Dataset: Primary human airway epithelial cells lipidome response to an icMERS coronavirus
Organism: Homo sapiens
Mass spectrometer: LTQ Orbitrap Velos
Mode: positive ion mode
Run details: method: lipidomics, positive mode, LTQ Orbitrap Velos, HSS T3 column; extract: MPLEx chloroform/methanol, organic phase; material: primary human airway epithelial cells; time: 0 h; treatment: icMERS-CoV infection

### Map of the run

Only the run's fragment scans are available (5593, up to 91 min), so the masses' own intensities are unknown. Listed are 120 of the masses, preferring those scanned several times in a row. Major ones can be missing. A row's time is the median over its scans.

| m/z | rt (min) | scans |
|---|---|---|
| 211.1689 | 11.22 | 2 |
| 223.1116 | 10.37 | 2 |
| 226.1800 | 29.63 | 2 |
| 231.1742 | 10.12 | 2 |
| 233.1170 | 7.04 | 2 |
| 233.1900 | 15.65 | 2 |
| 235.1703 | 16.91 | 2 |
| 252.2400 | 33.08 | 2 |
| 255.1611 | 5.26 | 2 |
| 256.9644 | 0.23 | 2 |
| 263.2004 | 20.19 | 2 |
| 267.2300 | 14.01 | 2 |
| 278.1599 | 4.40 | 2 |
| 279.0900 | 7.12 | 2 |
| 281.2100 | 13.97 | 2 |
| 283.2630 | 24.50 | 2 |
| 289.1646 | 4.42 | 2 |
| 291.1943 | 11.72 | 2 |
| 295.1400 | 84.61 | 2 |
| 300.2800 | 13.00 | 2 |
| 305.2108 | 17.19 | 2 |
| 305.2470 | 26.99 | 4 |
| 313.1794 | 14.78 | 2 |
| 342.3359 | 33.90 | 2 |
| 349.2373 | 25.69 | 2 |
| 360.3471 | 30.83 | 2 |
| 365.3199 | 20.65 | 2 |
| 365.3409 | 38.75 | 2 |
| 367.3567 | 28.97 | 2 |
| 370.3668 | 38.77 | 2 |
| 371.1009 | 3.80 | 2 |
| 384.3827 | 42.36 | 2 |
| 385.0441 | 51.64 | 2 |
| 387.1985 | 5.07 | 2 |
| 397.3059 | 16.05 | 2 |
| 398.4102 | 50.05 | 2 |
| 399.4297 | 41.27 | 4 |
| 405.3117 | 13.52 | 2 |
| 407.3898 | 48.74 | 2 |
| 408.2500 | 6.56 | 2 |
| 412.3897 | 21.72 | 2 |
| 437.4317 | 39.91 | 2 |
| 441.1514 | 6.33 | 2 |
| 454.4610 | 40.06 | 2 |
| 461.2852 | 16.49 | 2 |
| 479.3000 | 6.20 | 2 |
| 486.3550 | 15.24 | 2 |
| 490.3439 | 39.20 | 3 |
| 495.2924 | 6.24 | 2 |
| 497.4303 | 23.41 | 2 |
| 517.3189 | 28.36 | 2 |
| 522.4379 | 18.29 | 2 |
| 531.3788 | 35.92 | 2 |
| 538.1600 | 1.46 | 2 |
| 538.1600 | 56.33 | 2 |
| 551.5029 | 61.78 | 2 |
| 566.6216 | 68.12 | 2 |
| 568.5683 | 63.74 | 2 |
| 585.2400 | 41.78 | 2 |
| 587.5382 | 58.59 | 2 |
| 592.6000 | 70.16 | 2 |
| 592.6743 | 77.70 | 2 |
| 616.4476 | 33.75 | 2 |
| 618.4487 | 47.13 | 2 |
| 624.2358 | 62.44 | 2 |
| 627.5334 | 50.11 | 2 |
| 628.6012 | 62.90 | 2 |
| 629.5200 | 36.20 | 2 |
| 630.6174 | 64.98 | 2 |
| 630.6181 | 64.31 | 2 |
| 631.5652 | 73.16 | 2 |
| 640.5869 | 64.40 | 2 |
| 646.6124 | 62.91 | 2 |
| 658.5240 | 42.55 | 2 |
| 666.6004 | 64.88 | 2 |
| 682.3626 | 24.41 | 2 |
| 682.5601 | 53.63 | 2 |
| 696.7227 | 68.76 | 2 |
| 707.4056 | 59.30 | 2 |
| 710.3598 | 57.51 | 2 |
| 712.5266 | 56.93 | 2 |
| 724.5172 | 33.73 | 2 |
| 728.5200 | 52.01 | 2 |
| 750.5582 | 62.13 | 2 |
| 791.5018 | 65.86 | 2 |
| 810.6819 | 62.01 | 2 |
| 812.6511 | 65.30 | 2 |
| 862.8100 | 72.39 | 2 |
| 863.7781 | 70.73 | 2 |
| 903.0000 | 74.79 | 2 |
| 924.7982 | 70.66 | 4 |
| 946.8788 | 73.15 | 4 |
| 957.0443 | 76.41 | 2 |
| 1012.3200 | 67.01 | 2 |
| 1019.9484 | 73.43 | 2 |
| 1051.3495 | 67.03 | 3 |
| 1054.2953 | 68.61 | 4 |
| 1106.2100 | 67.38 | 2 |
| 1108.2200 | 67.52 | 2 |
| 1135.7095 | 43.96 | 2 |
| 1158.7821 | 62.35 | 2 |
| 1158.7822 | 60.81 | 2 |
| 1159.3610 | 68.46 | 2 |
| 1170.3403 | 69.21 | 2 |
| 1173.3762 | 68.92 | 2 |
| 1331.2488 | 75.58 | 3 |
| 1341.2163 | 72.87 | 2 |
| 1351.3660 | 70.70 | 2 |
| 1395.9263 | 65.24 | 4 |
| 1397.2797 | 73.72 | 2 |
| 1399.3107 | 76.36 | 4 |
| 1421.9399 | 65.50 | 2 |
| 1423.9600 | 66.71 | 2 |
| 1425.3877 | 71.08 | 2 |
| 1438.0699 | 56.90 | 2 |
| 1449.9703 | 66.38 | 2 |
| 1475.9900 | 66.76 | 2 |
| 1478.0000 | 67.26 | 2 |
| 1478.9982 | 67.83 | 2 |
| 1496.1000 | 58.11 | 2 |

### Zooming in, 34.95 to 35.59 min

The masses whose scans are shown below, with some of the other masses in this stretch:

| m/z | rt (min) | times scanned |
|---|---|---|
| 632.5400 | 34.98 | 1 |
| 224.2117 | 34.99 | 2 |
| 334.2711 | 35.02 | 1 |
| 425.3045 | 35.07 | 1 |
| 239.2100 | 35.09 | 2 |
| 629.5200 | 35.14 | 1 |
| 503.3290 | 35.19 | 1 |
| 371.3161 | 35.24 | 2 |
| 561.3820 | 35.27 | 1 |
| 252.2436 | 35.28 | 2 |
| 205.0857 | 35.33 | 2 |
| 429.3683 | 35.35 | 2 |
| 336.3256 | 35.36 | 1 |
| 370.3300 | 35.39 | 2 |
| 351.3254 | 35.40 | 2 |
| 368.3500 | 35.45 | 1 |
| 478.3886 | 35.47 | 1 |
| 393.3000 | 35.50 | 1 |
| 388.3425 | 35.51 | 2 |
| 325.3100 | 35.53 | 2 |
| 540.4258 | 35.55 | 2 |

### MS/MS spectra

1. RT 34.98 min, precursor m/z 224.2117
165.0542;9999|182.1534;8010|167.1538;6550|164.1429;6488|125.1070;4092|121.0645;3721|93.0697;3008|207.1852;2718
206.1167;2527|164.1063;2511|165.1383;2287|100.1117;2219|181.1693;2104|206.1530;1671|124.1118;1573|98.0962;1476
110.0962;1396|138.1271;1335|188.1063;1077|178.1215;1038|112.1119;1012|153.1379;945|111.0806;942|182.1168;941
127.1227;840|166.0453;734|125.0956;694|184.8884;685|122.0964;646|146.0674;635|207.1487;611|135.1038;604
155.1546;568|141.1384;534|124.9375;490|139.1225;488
Ion C13H26N3+, likely [M+H]+ of C13H25N3; structure open. Confidence 0.82.
Candidates for C13H25N3 [M+H]+, with the chance of each: CC(C)C1N2CC3(C)CN1CC(C)(C2)C3N: 11%; not listed: 89%
Peaks: m/z 207.1852 C13H23N2+ loss of NH3; m/z 181.1693 C11H21N2+ loss of C2H5N; m/z 167.1538 C10H19N2+ loss of C3H7N; m/z 165.1383 C10H17N2+ loss of C3H9N; m/z 164.1429 C11H18N+ loss of C2H8N2; m/z 155.1546 C9H19N2+ loss of C4H7N; m/z 153.1379 C9H17N2+ loss of C4H9N; m/z 141.1384 C8H17N2+ loss of C5H9N; m/z 139.1225 C8H15N2+ loss of C5H11N; m/z 138.1271 C9H16N+ loss of C4H10N2; m/z 127.1227 C7H15N2+ loss of C6H11N; m/z 125.1070 C7H13N2+ loss of C6H13N; m/z 124.1118 C8H14N+ loss of C5H12N2; m/z 122.0964 C8H12N+ loss of C5H14N2; m/z 112.1119 C7H14N+ loss of C6H12N2; m/z 110.0962 C7H12N+ loss of C6H14N2; m/z 100.1117 C6H14N+ loss of C7H12N2; m/z 98.0962 C6H12N+ loss of C7H14N2; m/z 93.0697 C7H9+ loss of C6H17N3

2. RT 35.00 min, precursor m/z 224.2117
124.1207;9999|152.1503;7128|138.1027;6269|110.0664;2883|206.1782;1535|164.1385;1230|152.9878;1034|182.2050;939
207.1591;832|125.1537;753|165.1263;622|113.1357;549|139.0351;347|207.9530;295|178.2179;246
Ion formula C13H26N3+; adduct and structure open. This scan alone may not settle the call. Some main peaks are unassigned, so the spectrum may be mixed.

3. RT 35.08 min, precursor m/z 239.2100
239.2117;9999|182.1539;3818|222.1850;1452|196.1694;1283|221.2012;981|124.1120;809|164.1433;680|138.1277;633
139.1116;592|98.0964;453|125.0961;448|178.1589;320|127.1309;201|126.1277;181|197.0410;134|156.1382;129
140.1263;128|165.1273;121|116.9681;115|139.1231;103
Ion C14H27N2O+, likely [M+H]+ of C14H26N2O; structure open. Confidence 0.72.
Peaks: m/z 239.2117 C14H27N2O+ (precursor); m/z 222.1850 C14H24NO+ loss of NH3; m/z 221.2012 C14H25N2+ loss of H2O; m/z 196.1694 C12H22NO+ loss of C2H5N; m/z 182.1539 C11H20NO+ loss of C3H7N; m/z 178.1589 C12H20N+ loss of C2H7NO; m/z 164.1433 C11H18N+ loss of C3H9NO; m/z 139.1116 C9H15O+ loss of C5H12N2; m/z 138.1277 C9H16N+ loss of C5H11NO; m/z 126.1277 C8H16N+ loss of C6H11NO; m/z 125.0961 C8H13O+ loss of C6H14N2; m/z 124.1120 C8H14N+ loss of C6H13NO; m/z 98.0964 C6H12N+ loss of C8H15NO

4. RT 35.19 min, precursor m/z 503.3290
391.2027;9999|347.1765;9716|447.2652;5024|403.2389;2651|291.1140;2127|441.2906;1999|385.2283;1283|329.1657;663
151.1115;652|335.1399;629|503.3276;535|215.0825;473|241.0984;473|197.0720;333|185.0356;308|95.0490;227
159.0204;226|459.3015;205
Ion C30H48O4P+, likely [M+H]+ of C30H47O4P; structure open. Confidence 0.96. Likely class: Benzene and substituted derivatives.
Candidates for C30H47O4P [M+H]+, with the chance of each: bis(2,4-ditert-butylphenyl) 2-hydroxyethyl phosphite, CC(C)(C)c1ccc(OP(OCCO)Oc2ccc(C(C)(C)C)cc2C(C)(C)C)c(C(C)(C)C)c1: 42%; not listed: 58%
Peaks: m/z 503.3276 C30H48O4P+ (precursor); m/z 447.2652 C26H40O4P+ loss of C4H8; m/z 403.2389 C24H36O3P+ loss of C6H12O; m/z 391.2027 C22H32O4P+ loss of C8H16; m/z 347.1765 C20H28O3P+ loss of C10H20O; m/z 335.1399 C18H24O4P+ loss of C12H24; m/z 291.1140 C16H20O3P+; m/z 241.0984 C12H18O3P+; m/z 215.0825 C10H16O3P+; m/z 151.1115 C10H15O+

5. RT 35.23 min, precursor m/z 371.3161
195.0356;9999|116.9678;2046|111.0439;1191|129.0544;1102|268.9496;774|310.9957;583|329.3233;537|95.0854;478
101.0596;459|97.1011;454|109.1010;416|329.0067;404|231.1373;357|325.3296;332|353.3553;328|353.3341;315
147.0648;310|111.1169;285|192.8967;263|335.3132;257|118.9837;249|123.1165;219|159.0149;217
Small ions: 129.0544 C6H9O3+, 111.0439 C6H7O2+.

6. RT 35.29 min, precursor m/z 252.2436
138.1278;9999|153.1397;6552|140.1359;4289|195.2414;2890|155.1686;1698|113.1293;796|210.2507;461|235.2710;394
Ion formula C15H30N3+; adduct and structure open. This scan alone may not settle the call.

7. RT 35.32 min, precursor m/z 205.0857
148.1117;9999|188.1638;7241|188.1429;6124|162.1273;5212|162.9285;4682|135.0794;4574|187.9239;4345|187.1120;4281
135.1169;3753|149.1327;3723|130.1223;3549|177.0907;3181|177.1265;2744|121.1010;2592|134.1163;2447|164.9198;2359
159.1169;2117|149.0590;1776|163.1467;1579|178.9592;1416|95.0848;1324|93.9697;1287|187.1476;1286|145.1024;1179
Best ion formula, uncertain: C12H13O3+. This spectrum alone may not be enough to confirm it.

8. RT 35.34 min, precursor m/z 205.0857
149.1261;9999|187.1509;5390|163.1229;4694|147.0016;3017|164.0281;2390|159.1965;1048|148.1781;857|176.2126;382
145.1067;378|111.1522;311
Best ion formula, uncertain: C12H13O3+. Some main peaks are unassigned, so the spectrum may be mixed.

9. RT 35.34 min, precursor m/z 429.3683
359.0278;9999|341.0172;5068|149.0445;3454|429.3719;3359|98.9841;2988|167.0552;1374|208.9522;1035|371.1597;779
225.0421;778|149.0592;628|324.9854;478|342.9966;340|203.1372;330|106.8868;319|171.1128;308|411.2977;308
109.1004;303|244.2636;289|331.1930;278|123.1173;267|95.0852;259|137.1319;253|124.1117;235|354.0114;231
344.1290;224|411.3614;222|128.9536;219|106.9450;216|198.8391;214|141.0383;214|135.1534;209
Reads as siloxane background ion. Confidence 0.95.

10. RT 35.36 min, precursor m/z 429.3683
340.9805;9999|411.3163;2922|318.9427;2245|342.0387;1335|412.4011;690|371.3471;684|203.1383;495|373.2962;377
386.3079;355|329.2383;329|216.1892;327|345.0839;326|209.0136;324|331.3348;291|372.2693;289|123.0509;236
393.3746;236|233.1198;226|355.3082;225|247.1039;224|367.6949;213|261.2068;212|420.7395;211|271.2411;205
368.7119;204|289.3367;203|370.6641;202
Reads as siloxane background ion. This scan alone may not settle the call. Confidence 0.93.

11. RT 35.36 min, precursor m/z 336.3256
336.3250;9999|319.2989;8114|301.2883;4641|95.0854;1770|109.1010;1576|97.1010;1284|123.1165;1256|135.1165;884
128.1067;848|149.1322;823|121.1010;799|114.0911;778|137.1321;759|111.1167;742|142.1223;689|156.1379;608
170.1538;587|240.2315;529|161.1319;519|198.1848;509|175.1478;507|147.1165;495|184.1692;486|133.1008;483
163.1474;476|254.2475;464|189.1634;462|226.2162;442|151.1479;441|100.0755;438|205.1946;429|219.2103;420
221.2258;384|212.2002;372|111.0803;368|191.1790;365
Ion formula C22H42NO+; adduct and structure open. Confidence 0.99.
Peaks: m/z 336.3250 C22H42NO+ (precursor); m/z 319.2989 C22H39O+ loss of NH3; m/z 301.2883 C22H37+ loss of H2O + NH3; m/z 254.2475 C16H32NO+ loss of C6H10; m/z 240.2315 C15H30NO+ loss of C7H12; m/z 226.2162 C14H28NO+ loss of C8H14; m/z 221.2258 C16H29+ loss of C6H13NO; m/z 219.2103 C16H27+ loss of C6H15NO; m/z 212.2002 C13H26NO+ loss of C9H16; m/z 205.1946 C15H25+ loss of C7H17NO; m/z 198.1848 C12H24NO+ loss of C10H18; m/z 191.1790 C14H23+ loss of C8H19NO; m/z 184.1692 C11H22NO+ loss of C11H20; m/z 175.1478 C13H19+; m/z 170.1538 C10H20NO+ loss of C12H22; m/z 163.1474 C12H19+ loss of C10H23NO; m/z 161.1319 C12H17+; m/z 156.1379 C9H18NO+ loss of C13H24; m/z 151.1479 C11H19+ loss of C11H23NO; m/z 149.1322 C11H17+ loss of C11H25NO; m/z 147.1165 C11H15+; m/z 142.1223 C8H16NO+ loss of C14H26; m/z 137.1321 C10H17+ loss of C12H25NO; m/z 135.1165 C10H15+; m/z 133.1008 C10H13+; m/z 128.1067 C7H14NO+; m/z 123.1165 C9H15+; m/z 121.1010 C9H13+; m/z 114.0911 C6H12NO+; m/z 111.1167 C8H15+; m/z 111.0803 C7H11O+; m/z 109.1010 C8H13+; m/z 100.0755 C5H10NO+; m/z 97.1010 C7H13+; m/z 95.0854 C7H11+

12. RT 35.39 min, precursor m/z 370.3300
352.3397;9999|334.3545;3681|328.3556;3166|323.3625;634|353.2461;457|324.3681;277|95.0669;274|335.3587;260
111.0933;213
Ion formula C22H44NO3+; adduct and structure open. This scan alone may not settle the call. Some main peaks are unassigned, so the spectrum may be mixed.

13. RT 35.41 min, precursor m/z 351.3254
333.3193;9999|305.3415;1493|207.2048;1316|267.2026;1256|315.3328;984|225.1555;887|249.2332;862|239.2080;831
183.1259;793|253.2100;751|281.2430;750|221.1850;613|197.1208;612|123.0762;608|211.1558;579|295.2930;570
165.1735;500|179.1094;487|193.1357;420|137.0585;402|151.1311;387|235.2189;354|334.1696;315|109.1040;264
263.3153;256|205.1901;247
Ion formula C23H43O2+; adduct and structure open. This scan alone may not settle the call.

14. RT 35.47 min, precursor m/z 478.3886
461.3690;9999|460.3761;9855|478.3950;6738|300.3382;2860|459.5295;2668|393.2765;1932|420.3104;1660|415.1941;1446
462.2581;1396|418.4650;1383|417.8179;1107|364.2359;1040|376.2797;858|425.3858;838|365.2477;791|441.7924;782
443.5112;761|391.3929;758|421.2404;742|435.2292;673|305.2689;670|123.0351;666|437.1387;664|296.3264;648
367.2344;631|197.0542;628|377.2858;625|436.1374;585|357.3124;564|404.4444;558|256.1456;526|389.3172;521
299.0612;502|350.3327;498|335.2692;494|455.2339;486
Best ion formula, uncertain: C29H52NO4+.

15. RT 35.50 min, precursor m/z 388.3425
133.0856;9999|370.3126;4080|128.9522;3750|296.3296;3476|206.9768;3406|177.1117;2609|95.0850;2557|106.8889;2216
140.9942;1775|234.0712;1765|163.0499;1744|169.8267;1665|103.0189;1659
Best ion formula, uncertain: C22H46NO4+.

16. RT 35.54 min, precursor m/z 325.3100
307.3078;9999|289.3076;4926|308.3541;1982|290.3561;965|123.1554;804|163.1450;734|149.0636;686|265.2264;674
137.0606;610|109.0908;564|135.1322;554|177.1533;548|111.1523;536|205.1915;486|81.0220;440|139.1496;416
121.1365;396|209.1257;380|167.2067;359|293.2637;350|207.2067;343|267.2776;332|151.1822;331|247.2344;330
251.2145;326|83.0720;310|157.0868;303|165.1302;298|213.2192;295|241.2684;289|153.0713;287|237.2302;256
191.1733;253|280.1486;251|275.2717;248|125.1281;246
Ion formula C21H41O2+; adduct and structure open. This scan alone may not settle the call. Some main peaks are unassigned, so the spectrum may be mixed.

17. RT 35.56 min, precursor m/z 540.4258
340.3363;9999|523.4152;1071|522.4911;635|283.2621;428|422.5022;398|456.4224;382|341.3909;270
Ion formula C31H58NO6+; adduct and structure open. This scan alone may not settle the call.

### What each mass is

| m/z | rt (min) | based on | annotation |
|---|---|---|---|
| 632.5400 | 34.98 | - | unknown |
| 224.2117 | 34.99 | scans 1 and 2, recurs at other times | probably C13H25N3 [M+H]+ (perhaps background, or a peak's tail) |
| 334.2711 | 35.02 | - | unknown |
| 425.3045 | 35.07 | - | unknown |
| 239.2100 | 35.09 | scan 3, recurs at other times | probably C14H26N2O [M+H]+ (perhaps background, or a peak's tail) |
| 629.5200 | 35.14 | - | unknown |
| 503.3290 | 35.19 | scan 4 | probably C30H47O4P [M+H]+ |
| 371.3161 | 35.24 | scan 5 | unknown |
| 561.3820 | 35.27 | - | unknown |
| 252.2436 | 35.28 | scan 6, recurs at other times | probably C15H30N3+ (perhaps background, or a peak's tail) |
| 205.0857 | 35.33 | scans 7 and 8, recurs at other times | tentatively C12H13O3+ (perhaps background, or a peak's tail) |
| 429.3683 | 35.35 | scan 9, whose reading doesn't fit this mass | unknown |
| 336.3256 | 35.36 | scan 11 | C22H42NO+ |
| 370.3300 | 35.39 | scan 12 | probably C22H44NO3+ (the spectrum may be mixed) |
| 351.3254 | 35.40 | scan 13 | probably C23H43O2+ |
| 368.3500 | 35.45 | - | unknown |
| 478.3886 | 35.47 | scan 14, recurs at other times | tentatively C29H52NO4+ (perhaps background, or a peak's tail) |
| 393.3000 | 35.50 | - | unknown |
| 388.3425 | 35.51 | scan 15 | tentatively C22H46NO4+ |
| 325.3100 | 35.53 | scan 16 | probably C21H41O2+ (the spectrum may be mixed) |
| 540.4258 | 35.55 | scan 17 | probably C31H58NO6+ |